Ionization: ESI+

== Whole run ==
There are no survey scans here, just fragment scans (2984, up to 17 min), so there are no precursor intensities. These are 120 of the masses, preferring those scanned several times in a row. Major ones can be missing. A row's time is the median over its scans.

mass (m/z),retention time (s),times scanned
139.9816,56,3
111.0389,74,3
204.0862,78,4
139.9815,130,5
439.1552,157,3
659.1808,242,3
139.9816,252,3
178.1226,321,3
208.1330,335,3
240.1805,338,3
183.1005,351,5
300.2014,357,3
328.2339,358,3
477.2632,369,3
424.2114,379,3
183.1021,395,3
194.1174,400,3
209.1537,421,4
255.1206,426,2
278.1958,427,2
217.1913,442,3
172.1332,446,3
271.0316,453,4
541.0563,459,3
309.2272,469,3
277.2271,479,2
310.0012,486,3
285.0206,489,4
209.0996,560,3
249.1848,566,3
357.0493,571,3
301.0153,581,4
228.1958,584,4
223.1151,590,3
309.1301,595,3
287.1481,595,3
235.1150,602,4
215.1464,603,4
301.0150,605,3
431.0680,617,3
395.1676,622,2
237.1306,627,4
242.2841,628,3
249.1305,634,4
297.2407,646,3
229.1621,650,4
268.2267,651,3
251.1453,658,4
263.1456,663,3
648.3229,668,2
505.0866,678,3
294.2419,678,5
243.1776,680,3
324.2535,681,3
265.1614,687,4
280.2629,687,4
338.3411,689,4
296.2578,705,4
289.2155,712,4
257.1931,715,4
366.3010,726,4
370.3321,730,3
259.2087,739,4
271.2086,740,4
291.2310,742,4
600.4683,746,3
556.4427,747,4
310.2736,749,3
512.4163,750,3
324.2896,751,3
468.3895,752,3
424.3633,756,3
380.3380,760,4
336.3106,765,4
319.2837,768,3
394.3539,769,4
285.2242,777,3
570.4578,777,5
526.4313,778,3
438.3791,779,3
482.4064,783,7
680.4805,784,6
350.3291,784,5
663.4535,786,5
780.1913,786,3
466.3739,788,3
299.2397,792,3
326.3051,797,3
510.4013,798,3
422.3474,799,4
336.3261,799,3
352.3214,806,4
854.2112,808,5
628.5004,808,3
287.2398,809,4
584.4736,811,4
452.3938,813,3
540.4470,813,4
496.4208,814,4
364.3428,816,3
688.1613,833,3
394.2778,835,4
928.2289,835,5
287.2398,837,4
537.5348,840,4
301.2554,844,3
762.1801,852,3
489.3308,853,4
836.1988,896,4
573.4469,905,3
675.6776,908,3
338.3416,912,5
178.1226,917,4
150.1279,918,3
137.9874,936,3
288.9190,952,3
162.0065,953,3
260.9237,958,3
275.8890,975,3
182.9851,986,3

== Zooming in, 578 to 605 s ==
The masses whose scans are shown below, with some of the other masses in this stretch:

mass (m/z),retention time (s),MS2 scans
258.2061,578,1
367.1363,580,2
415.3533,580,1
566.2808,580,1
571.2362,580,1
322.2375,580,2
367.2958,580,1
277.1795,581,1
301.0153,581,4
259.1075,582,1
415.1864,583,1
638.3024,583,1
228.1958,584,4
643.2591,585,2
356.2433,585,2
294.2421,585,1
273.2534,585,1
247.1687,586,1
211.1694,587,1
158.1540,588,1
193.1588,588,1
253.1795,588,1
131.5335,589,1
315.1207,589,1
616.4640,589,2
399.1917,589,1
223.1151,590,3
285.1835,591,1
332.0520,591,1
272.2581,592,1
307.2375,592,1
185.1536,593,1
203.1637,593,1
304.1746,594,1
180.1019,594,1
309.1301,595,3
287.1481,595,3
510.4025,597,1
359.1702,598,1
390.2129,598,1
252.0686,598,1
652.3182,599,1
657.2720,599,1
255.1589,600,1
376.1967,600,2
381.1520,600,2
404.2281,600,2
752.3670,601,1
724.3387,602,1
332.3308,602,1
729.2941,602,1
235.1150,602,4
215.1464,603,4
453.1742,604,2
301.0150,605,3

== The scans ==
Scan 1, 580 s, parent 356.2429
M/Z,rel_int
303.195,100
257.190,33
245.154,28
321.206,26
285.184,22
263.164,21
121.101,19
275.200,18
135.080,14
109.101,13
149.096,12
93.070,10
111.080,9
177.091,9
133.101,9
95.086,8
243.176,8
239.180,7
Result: Likely formula C19H30O5 ([M+NH4]+, ion C19H34NO5+).
Fragment ions:
93.070 C7H9+
95.086 C7H11+
109.101 C8H13+
111.080 C7H11O+
121.101 C9H13+
133.101 C10H13+
135.080 C9H11O+
149.096 C10H13O+
177.091 C11H13O2+
239.180 C18H23+
243.176 C17H23O+
245.154 C16H21O2+
257.190 C18H25O+
263.164 C16H23O3+
275.200 C18H27O2+
285.184 C19H25O2+
303.195 C19H27O3+ (loss of 2 H2O + NH3)
321.206 C19H29O4+ (loss of H2O + NH3)

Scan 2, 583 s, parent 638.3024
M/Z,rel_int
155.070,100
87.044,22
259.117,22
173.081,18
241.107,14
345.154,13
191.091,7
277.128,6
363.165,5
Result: [M+NH4]+ of C28H44O15, probably CC(O)CC(=O)OC(C)CC(=O)OC(C)CC(=O)OC(C)CC(=O)OC(C)CC(=O)OC(C)CC(=O)OC(C)CC(=O)O.
Fragment ions:
87.044 C4H7O2+
155.070 C8H11O3+
173.081 C8H13O4+
191.091 C8H15O5+
241.107 C12H17O5+
259.117 C12H19O6+
277.128 C12H21O7+
345.154 C16H25O8+
363.165 C16H27O9+
Ranked candidates for C28H44O15 [M+NH4]+:
0.75 CC(O)CC(=O)OC(C)CC(=O)OC(C)CC(=O)OC(C)CC(=O)OC(C)CC(=O)OC(C)CC(=O)OC(C)CC(=O)O
0.25 not listed

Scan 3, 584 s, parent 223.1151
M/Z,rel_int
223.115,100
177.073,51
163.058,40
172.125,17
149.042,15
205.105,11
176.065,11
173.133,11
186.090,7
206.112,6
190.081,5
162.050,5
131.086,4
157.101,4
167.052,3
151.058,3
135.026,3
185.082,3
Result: Likely formula C13H18OS ([M+H]+, ion C13H19OS+).
Fragment ions:
131.086 C10H11+ (loss of C3H8OS)
135.026 C8H7S+ (loss of C5H12O)
149.042 C9H9S+ (loss of C4H10O)
151.058 C9H11S+ (loss of C4H8O)
157.101 C12H13+
163.058 C10H11S+ (loss of C3H8O)
167.052 C9H11OS+ (loss of C4H8)
172.125 C13H16+•
173.133 C13H17+ (loss of H2OS)
176.065 C11H12S+•
177.073 C11H13S+ (loss of C2H6O)
190.081 C12H14S+•
205.105 C13H17S+ (loss of H2O)
206.112 C13H18S+•
223.115 C13H19OS+ (precursor)

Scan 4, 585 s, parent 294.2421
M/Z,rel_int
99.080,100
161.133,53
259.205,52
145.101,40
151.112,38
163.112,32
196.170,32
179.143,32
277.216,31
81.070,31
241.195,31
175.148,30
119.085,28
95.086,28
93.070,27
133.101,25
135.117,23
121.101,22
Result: Ion formula C18H32NO2+; adduct and structure open.
Fragment ions:
81.070 C6H9+
93.070 C7H9+
95.086 C7H11+ (loss of C11H21NO2)
99.080 C6H11O+ (loss of C12H21NO)
119.085 C9H11+ (loss of C9H21NO2)
121.101 C9H13+ (loss of C9H19NO2)
133.101 C10H13+ (loss of C8H19NO2)
135.117 C10H15+ (loss of C8H17NO2)
145.101 C11H13+
151.112 C10H15O+ (loss of C8H17NO)
161.133 C12H17+ (loss of C6H15NO2)
163.112 C11H15O+ (loss of C7H17NO)
175.148 C13H19+ (loss of C5H13NO2)
179.143 C12H19O+ (loss of C6H13NO)
196.170 C12H22NO+ (loss of C6H10O)
241.195 C18H25+ (loss of 2 H2O + NH3)
259.205 C18H27O+ (loss of H2O + NH3)
277.216 C18H29O2+ (loss of NH3)

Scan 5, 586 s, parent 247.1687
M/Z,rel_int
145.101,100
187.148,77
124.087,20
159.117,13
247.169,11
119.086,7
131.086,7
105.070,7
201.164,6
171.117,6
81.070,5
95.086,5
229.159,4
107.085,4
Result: Ion formula C16H23O2+; adduct and structure open.
Fragment ions:
81.070 C6H9+ (loss of C10H14O2)
95.086 C7H11+ (loss of C9H12O2)
105.070 C8H9+ (loss of C8H14O2)
107.085 C8H11+ (loss of C8H12O2)
119.086 C9H11+ (loss of C7H12O2)
131.086 C10H11+ (loss of C6H12O2)
145.101 C11H13+ (loss of C5H10O2)
159.117 C12H15+ (loss of C4H8O2)
171.117 C13H15+ (loss of C3H8O2)
187.148 C14H19+ (loss of C2H4O2)
201.164 C15H21+ (loss of CH2O2)
229.159 C16H21O+ (loss of H2O)
247.169 C16H23O2+ (precursor)

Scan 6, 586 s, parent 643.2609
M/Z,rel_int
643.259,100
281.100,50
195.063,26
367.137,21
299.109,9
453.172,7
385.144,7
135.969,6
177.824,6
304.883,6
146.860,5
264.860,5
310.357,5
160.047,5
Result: Appears at about the same time as scan 2, and together they fit one molecule, C28H44O15, as [M+NH4]+ there and [M+Na]+ here. [M+Na]+ of C28H44O15, probably CC(O)CC(=O)OC(C)CC(=O)OC(C)CC(=O)OC(C)CC(=O)OC(C)CC(=O)OC(C)CC(=O)OC(C)CC(=O)O.
Fragment ions:
195.063 C8H12NaO4+
281.100 C12H18NaO6+
299.109 C12H20NaO7+
453.172 C20H30NaO10+ (loss of C8H14O5)
643.259 C28H44NaO15+ (precursor)
Ranked candidates for C28H44O15 [M+Na]+:
0.76 CC(O)CC(=O)OC(C)CC(=O)OC(C)CC(=O)OC(C)CC(=O)OC(C)CC(=O)OC(C)CC(=O)OC(C)CC(=O)O
0.24 not listed

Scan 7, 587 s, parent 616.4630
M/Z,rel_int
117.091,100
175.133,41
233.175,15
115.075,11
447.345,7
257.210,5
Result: PPG (10), CC(O)COC(C)COC(C)COC(C)COC(C)COC(C)COC(C)COC(C)COC(C)COC(C)CO or a close isomer (C30H62O11, [M+NH4]+). Likely class: Organooxygen compounds.
Fragment ions:
115.075 C6H11O2+
117.091 C6H13O2+
175.133 C9H19O3+
233.175 C12H25O4+
257.210 C15H29O3+
Ranked candidates for C30H62O11 [M+NH4]+:
0.48 PPG (10), CC(O)COC(C)COC(C)COC(C)COC(C)COC(C)COC(C)COC(C)COC(C)COC(C)CO
0.10 CC(O)COC(C)COC(C)COC(C)COC(C)COCC(C)OCC(C)OCC(C)OCC(C)OCC(C)O
0.42 not listed

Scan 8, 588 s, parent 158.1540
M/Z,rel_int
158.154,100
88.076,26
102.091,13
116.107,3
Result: Likely formula C9H19NO ([M+H]+, ion C9H20NO+).
Fragment ions:
88.076 C4H10NO+ (loss of C5H10)
102.091 C5H12NO+ (loss of C4H8)
116.107 C6H14NO+ (loss of C3H6)
158.154 C9H20NO+ (precursor)

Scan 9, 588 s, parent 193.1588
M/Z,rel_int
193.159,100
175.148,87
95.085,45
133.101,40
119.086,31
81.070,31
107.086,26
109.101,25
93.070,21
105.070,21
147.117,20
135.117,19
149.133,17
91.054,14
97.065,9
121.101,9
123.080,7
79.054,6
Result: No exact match. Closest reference: 12-Hydroxy lauric acid, O=C(O)CCCCCCCCCCCO ([M+H-2H2O]+ 181.1587), shifted by +12.0000 (+C). That gives C13H21O+. The formula is firmer than the structure.
Fragment ions:
79.054 C6H7+ (loss of C7H14O)
81.070 C6H9+ (loss of C7H12O)
91.054 C7H7+ (loss of C6H14O)
93.070 C7H9+ (loss of C6H12O)
95.085 C7H11+ (loss of C6H10O)
97.065 C6H9O+ (loss of C7H12)
105.070 C8H9+ (loss of C5H12O)
107.086 C8H11+ (loss of C5H10O)
109.101 C8H13+ (loss of C5H8O)
119.086 C9H11+ (loss of C4H10O)
121.101 C9H13+ (loss of C4H8O)
123.080 C8H11O+ (loss of C5H10)
133.101 C10H13+ (loss of C3H8O)
135.117 C10H15+ (loss of C3H6O)
147.117 C11H15+ (loss of C2H6O)
149.133 C11H17+ (loss of C2H4O)
175.148 C13H19+ (loss of H2O)
193.159 C13H21O+ (precursor)

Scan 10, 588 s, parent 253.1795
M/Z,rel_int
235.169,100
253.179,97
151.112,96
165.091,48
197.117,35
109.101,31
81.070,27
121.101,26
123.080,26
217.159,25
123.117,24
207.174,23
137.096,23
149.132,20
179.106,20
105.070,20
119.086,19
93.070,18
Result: Ion formula C15H25O3+; adduct and structure open.
Fragment ions:
81.070 C6H9+ (loss of C9H16O3)
93.070 C7H9+ (loss of C8H16O3)
105.070 C8H9+ (loss of C7H16O3)
109.101 C8H13+ (loss of C7H12O3)
119.086 C9H11+ (loss of C6H14O3)
121.101 C9H13+ (loss of C6H12O3)
123.080 C8H11O+ (loss of C7H14O2)
123.117 C9H15+ (loss of C6H10O3)
137.096 C9H13O+ (loss of C6H12O2)
149.132 C11H17+ (loss of C4H8O3)
151.112 C10H15O+ (loss of C5H10O2)
165.091 C10H13O2+ (loss of C5H12O)
179.106 C11H15O2+ (loss of C4H10O)
197.117 C11H17O3+ (loss of C4H8)
207.174 C14H23O+ (loss of CH2O2)
217.159 C15H21O+ (loss of 2 H2O)
235.169 C15H23O2+ (loss of H2O)
253.179 C15H25O3+ (precursor)

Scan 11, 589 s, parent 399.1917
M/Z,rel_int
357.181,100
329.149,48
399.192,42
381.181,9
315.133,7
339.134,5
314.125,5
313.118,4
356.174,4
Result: Likely formula C22H26N2O5 ([M+H]+, ion C22H27N2O5+).
Fragment ions:
313.118 C17H17N2O4+ (loss of C5H10O)
315.133 C17H19N2O4+ (loss of C5H8O)
329.149 C18H21N2O4+ (loss of C4H6O)
339.134 C19H19N2O4+ (loss of C3H8O)
357.181 C20H25N2O4+ (loss of C2H2O)
381.181 C22H25N2O4+ (loss of H2O)
399.192 C22H27N2O5+ (precursor)

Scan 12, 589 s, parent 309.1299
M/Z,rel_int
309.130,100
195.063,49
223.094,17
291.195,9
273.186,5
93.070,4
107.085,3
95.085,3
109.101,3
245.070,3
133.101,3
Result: Likely formula C14H22O6 ([M+Na]+, ion C14H22NaO6+).
Fragment ions:
93.070 C7H9+
95.085 C7H11+
107.085 C8H11+
109.101 C8H13+
133.101 C10H13+ (loss of C4H9NaO6)
195.063 C8H12NaO4+ (loss of C6H10O2)
223.094 C10H16NaO4+ (loss of C4H6O2)
309.130 C14H22NaO6+ (precursor)

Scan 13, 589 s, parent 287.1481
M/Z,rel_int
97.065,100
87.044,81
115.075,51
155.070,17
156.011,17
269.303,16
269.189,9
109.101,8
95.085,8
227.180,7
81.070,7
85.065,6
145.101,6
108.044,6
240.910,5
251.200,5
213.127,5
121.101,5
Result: Appears at about the same time as scan 12, and together they fit one molecule, C14H22O6, as [M+Na]+ there and [M+H]+ here. The ion is then C14H23O6+.
Fragment ions:
81.070 C6H9+
85.065 C5H9O+
87.044 C4H7O2+
95.085 C7H11+ (loss of C7H12O6)
97.065 C6H9O+ (loss of C8H14O5)
109.101 C8H13+ (loss of C6H10O6)
115.075 C6H11O2+ (loss of C8H12O4)
121.101 C9H13+ (loss of C5H10O6)
145.101 C11H13+
155.070 C8H11O3+ (loss of C6H12O3)

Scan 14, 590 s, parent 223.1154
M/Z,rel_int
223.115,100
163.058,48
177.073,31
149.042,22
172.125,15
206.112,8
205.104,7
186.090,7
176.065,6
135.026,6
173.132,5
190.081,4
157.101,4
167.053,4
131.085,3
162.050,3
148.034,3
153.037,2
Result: Likely formula C13H18OS ([M+H]+, ion C13H19OS+).
Fragment ions:
131.085 C10H11+ (loss of C3H8OS)
135.026 C8H7S+ (loss of C5H12O)
149.042 C9H9S+ (loss of C4H10O)
153.037 C8H9OS+ (loss of C5H10)
157.101 C12H13+
163.058 C10H11S+ (loss of C3H8O)
167.053 C9H11OS+ (loss of C4H8)
172.125 C13H16+•
173.132 C13H17+ (loss of H2OS)
176.065 C11H12S+•
177.073 C11H13S+ (loss of C2H6O)
205.104 C13H17S+ (loss of H2O)
206.112 C13H18S+•
223.115 C13H19OS+ (precursor)

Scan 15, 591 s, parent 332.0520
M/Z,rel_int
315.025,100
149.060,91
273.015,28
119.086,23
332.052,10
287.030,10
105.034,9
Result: Neutral losses: NH3 to 315.025. Candidate ion formulas, none certain: C15H14N3O2S2+, score 0.70; C12H15NO8P+, score 0.09; C17H11NNaO5+, score 0.08. If right, neutral C15H13N3O2S2, [M+H]+. Assuming C15H14N3O2S2+: assigned product ions: 315.025 C15H11N2O2S2+, 287.030 C14H11N2OS2+, 273.015 C13H9N2OS2+, 149.060 C9H9O2+, 119.086 C9H11+, 105.034 C7H5O+. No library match.

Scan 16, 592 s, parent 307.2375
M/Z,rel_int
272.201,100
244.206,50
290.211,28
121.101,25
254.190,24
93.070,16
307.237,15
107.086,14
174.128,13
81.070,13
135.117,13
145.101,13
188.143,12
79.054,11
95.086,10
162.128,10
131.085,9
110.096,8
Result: Ion formula C18H31N2O2+; adduct and structure open.
Fragment ions:
79.054 C6H7+
81.070 C6H9+
93.070 C7H9+
95.086 C7H11+
107.086 C8H11+
110.096 C7H12N+ (loss of C11H19NO2)
121.101 C9H13+ (loss of C9H18N2O2)
131.085 C10H11+ (loss of C8H20N2O2)
135.117 C10H15+ (loss of C8H16N2O2)
145.101 C11H13+ (loss of C7H18N2O2)
162.128 C11H16N+ (loss of C7H15NO2)
174.128 C12H16N+ (loss of C6H15NO2)
188.143 C13H18N+ (loss of C5H13NO2)
244.206 C17H26N+ (loss of CH5NO2)
254.190 C18H24N+ (loss of 2 H2O + NH3)
272.201 C18H26NO+ (loss of H2O + NH3)
290.211 C18H28NO2+ (loss of NH3)
307.237 C18H31N2O2+ (precursor)
Ranked candidates for C18H27NO2 [M+NH4]+:
0.15 N#CCCCCC=CCC=CCC=CCCCCC(=O)O (in silico)
0.85 not listed

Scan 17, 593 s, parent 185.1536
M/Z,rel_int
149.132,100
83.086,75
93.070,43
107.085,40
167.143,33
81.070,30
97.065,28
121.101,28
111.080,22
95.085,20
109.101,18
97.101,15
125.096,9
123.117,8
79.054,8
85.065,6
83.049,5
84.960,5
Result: [M+H]+, C11H20O2, CCCCCCC1CCCC(=O)O1, delta-Undecalactone [level 2] Ambiguous: gamma-Undecalactone (CCCCCCCC1CCC(=O)O1) fits too.
Fragment ions:
81.070 C6H9+ (loss of C5H12O2)
83.086 C6H11+ (loss of C5H10O2)
93.070 C7H9+
95.085 C7H11+ (loss of C4H10O2)
97.065 C6H9O+ (loss of C5H12O)
107.085 C8H11+
109.101 C8H13+ (loss of C3H8O2)
111.080 C7H11O+ (loss of C4H10O)
121.101 C9H13+
123.117 C9H15+ (loss of C2H6O2)
125.096 C8H13O+ (loss of C3H8O)
149.132 C11H17+ (loss of 2 H2O)
167.143 C11H19O+ (loss of H2O)

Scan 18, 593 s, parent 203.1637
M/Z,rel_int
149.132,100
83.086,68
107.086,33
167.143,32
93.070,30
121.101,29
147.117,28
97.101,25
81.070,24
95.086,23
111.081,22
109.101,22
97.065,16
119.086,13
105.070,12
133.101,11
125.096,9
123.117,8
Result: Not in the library, but it fragments like 3-hydroxylauric acid (CCCCCCCCCC(O)CC(=O)O) offset by -14.0157 = -CH2. So [M+H]+ of C11H22O3. Likely change: one CH2 fewer (demethylated form or lower homolog). The scaffold is a hypothesis.
Fragment ions:
81.070 C6H9+
83.086 C6H11+ (loss of C5H12O3)
93.070 C7H9+
95.086 C7H11+
97.065 C6H9O+
97.101 C7H13+ (loss of C4H10O3)
105.070 C8H9+
107.086 C8H11+
109.101 C8H13+
111.081 C7H11O+
121.101 C9H13+
123.117 C9H15+
125.096 C8H13O+
149.132 C11H17+ (loss of 3 H2O)
167.143 C11H19O+ (loss of 2 H2O)

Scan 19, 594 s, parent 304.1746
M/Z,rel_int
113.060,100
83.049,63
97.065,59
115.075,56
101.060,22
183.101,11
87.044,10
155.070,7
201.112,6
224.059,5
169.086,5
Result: Comes out with scan 12, and together they fit one molecule, C14H22O6, as [M+Na]+ there and [M+NH4]+ here. That would make the ion C14H26NO6+.
Fragment ions:
83.049 C5H7O+
87.044 C4H7O2+
97.065 C6H9O+
101.060 C5H9O2+
113.060 C6H9O2+ (loss of C8H17NO4)
115.075 C6H11O2+ (loss of C8H15NO4)
155.070 C8H11O3+ (loss of C6H15NO3)
169.086 C9H13O3+ (loss of C5H13NO3)
183.101 C10H15O3+ (loss of C4H11NO3)
201.112 C10H17O4+ (loss of C4H9NO2)

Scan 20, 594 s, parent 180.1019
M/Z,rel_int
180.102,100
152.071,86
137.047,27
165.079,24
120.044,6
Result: Likely formula C10H13NO2 ([M+H]+, ion C10H14NO2+). Likely class: Benzene and substituted derivatives.
Fragment ions:
120.044 C7H6NO+ (loss of C3H8O)
137.047 C7H7NO2+•
152.071 C8H10NO2+ (loss of C2H4)
165.079 C9H11NO2+•
180.102 C10H14NO2+ (precursor)
Ranked candidates for C10H13NO2 [M+H]+:
0.46 ethyl 4-(methylamino)benzoate, CCOC(=O)c1ccc(NC)cc1
0.54 not listed

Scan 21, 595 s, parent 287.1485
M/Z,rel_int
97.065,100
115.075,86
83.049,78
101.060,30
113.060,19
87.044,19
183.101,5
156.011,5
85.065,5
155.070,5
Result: Elutes with scan 12, and the two masses fit one molecule, C14H22O6, as [M+Na]+ there and [M+H]+ here. The ion is then C14H23O6+.
Fragment ions:
83.049 C5H7O+
85.065 C5H9O+
87.044 C4H7O2+
97.065 C6H9O+ (loss of C8H14O5)
101.060 C5H9O2+ (loss of C9H14O4)
113.060 C6H9O2+ (loss of C8H14O4)
115.075 C6H11O2+ (loss of C8H12O4)
155.070 C8H11O3+ (loss of C6H12O3)
183.101 C10H15O3+ (loss of C4H8O3)

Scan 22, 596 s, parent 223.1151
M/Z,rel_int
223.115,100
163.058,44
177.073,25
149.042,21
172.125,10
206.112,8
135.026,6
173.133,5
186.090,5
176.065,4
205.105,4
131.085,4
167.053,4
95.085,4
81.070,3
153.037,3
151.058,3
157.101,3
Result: Likely formula C13H18OS ([M+H]+, ion C13H19OS+).
Fragment ions:
81.070 C6H9+ (loss of C7H10OS)
95.085 C7H11+ (loss of C6H8OS)
131.085 C10H11+ (loss of C3H8OS)
135.026 C8H7S+ (loss of C5H12O)
149.042 C9H9S+ (loss of C4H10O)
151.058 C9H11S+ (loss of C4H8O)
153.037 C8H9OS+ (loss of C5H10)
157.101 C12H13+
163.058 C10H11S+ (loss of C3H8O)
167.053 C9H11OS+ (loss of C4H8)
172.125 C13H16+•
173.133 C13H17+ (loss of H2OS)
176.065 C11H12S+•
177.073 C11H13S+ (loss of C2H6O)
205.105 C13H17S+ (loss of H2O)
206.112 C13H18S+•
223.115 C13H19OS+ (precursor)

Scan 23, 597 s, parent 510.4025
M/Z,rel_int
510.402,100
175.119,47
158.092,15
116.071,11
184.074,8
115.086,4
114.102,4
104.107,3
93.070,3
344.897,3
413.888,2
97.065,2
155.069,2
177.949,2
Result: Small ions: 116.071 C5H10NO2+, 115.086 C5H11N2O+, 104.107 C5H14NO+, 93.070 C7H9+. Candidate ion formulas, none certain: C27H52N5O4+, score 0.09. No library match.

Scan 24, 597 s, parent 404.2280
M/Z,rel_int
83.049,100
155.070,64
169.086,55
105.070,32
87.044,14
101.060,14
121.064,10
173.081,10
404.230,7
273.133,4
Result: Candidate ion formulas, none certain: C19H34NO8+, score 0.81. If right, neutral C19H30O8, [M+NH4]+. Assuming C19H34NO8+: fragments: 273.133 C13H21O6+, 173.081 C8H13O4+, 169.086 C9H13O3+, 155.070 C8H11O3+, 121.064 C8H9O+, 105.070 C8H9+, 101.060 C5H9O2+, 87.044 C4H7O2+, 83.049 C5H7O+. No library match.

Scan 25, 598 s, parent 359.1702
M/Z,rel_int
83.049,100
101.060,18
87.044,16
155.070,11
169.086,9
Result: Likely formula C17H26O8 ([M+H]+, ion C17H27O8+). This ion alone may not settle the call.
Fragment ions:
83.049 C5H7O+
87.044 C4H7O2+
101.060 C5H9O2+
155.070 C8H11O3+
169.086 C9H13O3+ (loss of C8H14O5)

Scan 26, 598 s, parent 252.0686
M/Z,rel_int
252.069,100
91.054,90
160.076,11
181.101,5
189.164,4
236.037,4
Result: Candidate ion formulas, none certain: C12H14NO3S+, score 0.69. If right, neutral C12H13NO3S, [M+H]+. Assuming C12H14NO3S+: peaks explained: 236.037 C11H10NO3S+, 160.076 C10H10NO+, 91.054 C7H7+. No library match.

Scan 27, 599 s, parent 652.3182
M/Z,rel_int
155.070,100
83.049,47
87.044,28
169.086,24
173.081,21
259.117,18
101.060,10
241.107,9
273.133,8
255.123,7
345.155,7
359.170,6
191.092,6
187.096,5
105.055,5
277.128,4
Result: Likely formula C29H46O15 ([M+NH4]+, ion C29H50NO15+).
Fragment ions:
83.049 C5H7O+
87.044 C4H7O2+
101.060 C5H9O2+
105.055 C4H9O3+
155.070 C8H11O3+
169.086 C9H13O3+
173.081 C8H13O4+
187.096 C9H15O4+
191.092 C8H15O5+
241.107 C12H17O5+
255.123 C13H19O5+
259.117 C12H19O6+
273.133 C13H21O6+
277.128 C12H21O7+
345.155 C16H25O8+
359.170 C17H27O8+

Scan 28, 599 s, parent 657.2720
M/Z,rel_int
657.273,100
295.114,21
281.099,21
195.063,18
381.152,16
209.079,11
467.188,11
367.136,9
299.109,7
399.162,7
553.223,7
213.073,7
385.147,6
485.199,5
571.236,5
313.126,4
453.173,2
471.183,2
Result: Appears at about the same time as scan 27, and the two masses fit one molecule, C29H46O15, as [M+NH4]+ there and [M+Na]+ here. So this ion is probably C29H46NaO15+.
Fragment ions:
195.063 C8H12NaO4+
209.079 C9H14NaO4+
213.073 C8H14NaO5+
281.099 C12H18NaO6+
295.114 C13H20NaO6+
299.109 C12H20NaO7+
313.126 C13H22NaO7+
367.136 C16H24NaO8+
381.152 C17H26NaO8+
385.147 C16H26NaO9+
399.162 C17H28NaO9+
471.183 C20H32NaO11+ (loss of C9H14O4)
553.223 C25H38NaO12+ (loss of C4H8O3)
657.273 C29H46NaO15+ (precursor)
Ranked candidates for C29H46O15 [M+Na]+:
0.18 COC(=O)CC(C)OC(=O)CC(C)OC(=O)CC(C)OC(=O)CC(C)OC(=O)CC(C)OC(=O)CC(C)OC(=O)CC(C)O (in silico)
0.82 not listed

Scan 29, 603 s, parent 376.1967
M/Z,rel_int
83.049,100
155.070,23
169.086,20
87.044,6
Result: Elutes with scan 25, and the two masses fit one molecule, C17H26O8, as [M+H]+ there and [M+NH4]+ here. The ion is then C17H30NO8+.
Fragment ions:
83.049 C5H7O+
87.044 C4H7O2+
155.070 C8H11O3+
169.086 C9H13O3+
Ranked candidates for C17H26O8 [M+NH4]+:
0.16 CC1CCC(=O)OC(C)CC(=O)OC(C)CC(=O)OC(C)CC(=O)O1 (in silico)
0.84 not listed

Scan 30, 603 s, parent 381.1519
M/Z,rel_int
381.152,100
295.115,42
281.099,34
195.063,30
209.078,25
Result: Elutes with scan 25, and together they fit one molecule, C17H26O8, as [M+H]+ there and [M+Na]+ here. So this ion is probably C17H26NaO8+.
Fragment ions:
195.063 C8H12NaO4+ (loss of C9H14O4)
209.078 C9H14NaO4+ (loss of C8H12O4)
281.099 C12H18NaO6+ (loss of C5H8O2)
295.115 C13H20NaO6+ (loss of C4H6O2)
381.152 C17H26NaO8+ (precursor)
Ranked candidates for C17H26O8 [M+Na]+:
0.15 CC1CCC(=O)OC(C)CC(=O)OC(C)CC(=O)OC(C)CC(=O)O1 (in silico)
0.05 CCC1CC(=O)OC(C)CC(=O)OC(C)CC(=O)OC(C)CC(=O)O1 (in silico)
0.80 not listed

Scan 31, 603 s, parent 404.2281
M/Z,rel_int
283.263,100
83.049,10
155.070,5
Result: Small ions: 83.049 C5H7O+. Candidate ion formulas, none certain: C20H38NO3S2+, score 0.20. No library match.

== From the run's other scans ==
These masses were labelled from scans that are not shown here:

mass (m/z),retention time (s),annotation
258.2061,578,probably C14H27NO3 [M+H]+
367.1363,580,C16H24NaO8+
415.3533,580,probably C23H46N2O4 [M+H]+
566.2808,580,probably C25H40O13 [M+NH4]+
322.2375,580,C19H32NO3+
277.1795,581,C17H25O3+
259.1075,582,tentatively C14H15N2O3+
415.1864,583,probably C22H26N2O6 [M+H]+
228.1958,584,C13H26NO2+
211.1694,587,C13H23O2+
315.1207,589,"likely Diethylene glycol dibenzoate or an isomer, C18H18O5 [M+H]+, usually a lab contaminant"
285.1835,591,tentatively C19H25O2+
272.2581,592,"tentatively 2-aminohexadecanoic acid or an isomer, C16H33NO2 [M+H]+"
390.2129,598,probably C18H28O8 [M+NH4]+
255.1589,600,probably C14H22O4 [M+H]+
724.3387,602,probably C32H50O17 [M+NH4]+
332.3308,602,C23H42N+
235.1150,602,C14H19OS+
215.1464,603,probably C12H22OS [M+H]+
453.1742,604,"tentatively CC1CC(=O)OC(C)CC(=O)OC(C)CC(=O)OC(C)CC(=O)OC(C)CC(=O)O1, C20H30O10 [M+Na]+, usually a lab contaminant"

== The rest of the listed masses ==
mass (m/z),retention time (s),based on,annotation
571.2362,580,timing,probably [M+Na]+ of the molecule that gives 566.2808 (C25H40O13)
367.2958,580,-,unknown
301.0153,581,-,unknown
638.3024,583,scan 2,"likely CC(O)CC(=O)OC(C)CC(=O)OC(C)CC(=O)OC(C)CC(=O)OC(C)CC(=O)OC(C)CC(=O)OC(C)CC(=O)O, C28H44O15 [M+NH4]+, usually a lab contaminant"
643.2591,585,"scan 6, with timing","probably [M+Na]+ of the molecule that gives 638.3024 (C28H44O15), usually a lab contaminant"
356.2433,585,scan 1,probably C19H30O5 [M+NH4]+
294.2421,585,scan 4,C18H32NO2+
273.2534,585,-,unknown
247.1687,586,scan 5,C16H23O2+
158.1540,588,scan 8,probably C9H19NO [M+H]+
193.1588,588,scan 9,C13H21O+
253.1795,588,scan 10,C15H25O3+
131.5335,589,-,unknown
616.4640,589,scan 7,"PPG (10) or an isomer, C30H62O11 [M+NH4]+, usually a lab contaminant"
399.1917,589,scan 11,probably C22H26N2O5 [M+H]+
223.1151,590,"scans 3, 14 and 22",probably C13H18OS [M+H]+
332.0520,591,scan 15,unknown
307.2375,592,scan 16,C18H31N2O2+
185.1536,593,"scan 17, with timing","putatively delta-Undecalactone or an isomer, C11H20O2 [M+H]+, though it may just be [M+H-H2O]+ of the molecule that gives 203.1637 (C11H22O3)"
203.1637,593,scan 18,probably C11H22O3 [M+H]+
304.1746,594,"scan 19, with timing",probably [M+NH4]+ of the molecule that gives 287.1481 (C14H22O6)
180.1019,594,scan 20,probably C10H13NO2 [M+H]+
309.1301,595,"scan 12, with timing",probably [M+Na]+ of the molecule that gives 287.1481 (C14H22O6)
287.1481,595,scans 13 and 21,probably C14H22O6 [M+H]+
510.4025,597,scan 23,unknown
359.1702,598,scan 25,probably C17H26O8 [M+H]+
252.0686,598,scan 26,unknown
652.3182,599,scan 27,probably C29H46O15 [M+NH4]+
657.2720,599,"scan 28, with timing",probably [M+Na]+ of the molecule that gives 652.3182 (C29H46O15)
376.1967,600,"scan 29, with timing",probably [M+NH4]+ of the molecule that gives 359.1702 (C17H26O8)
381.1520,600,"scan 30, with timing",probably [M+Na]+ of the molecule that gives 359.1702 (C17H26O8)
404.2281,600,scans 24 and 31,unknown
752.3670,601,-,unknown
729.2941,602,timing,probably [M+Na]+ of the molecule that gives 724.3387 (C32H50O17)
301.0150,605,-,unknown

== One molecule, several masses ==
- At 580 s, 2 masses probably come from one molecule, C25H40O13: 566.2808 [M+NH4]+ and 571.2362 [M+Na]+.
- At 583 s, 2 masses probably come from one molecule, likely CC(O)CC(=O)OC(C)CC(=O)OC(C)CC(=O)OC(C)CC(=O)OC(C)CC(=O)OC(C)CC(=O)OC(C)CC(=O)O (C28H44O15), usually a lab contaminant: 638.3024 [M+NH4]+ and 643.2591 [M+Na]+.
- At 595 s, 3 masses probably come from one molecule, C14H22O6: 287.1481 [M+H]+, 309.1301 [M+Na]+ and 304.1746 [M+NH4]+.
- At 598 s, 3 masses probably come from one molecule, C17H26O8: 359.1702 [M+H]+, 381.1520 [M+Na]+ and 376.1967 [M+NH4]+.
- At 599 s, 2 masses probably come from one molecule, C29H46O15: 652.3182 [M+NH4]+ and 657.2720 [M+Na]+.
- At 602 s, 2 masses probably come from one molecule, C32H50O17: 724.3387 [M+NH4]+ and 729.2941 [M+Na]+.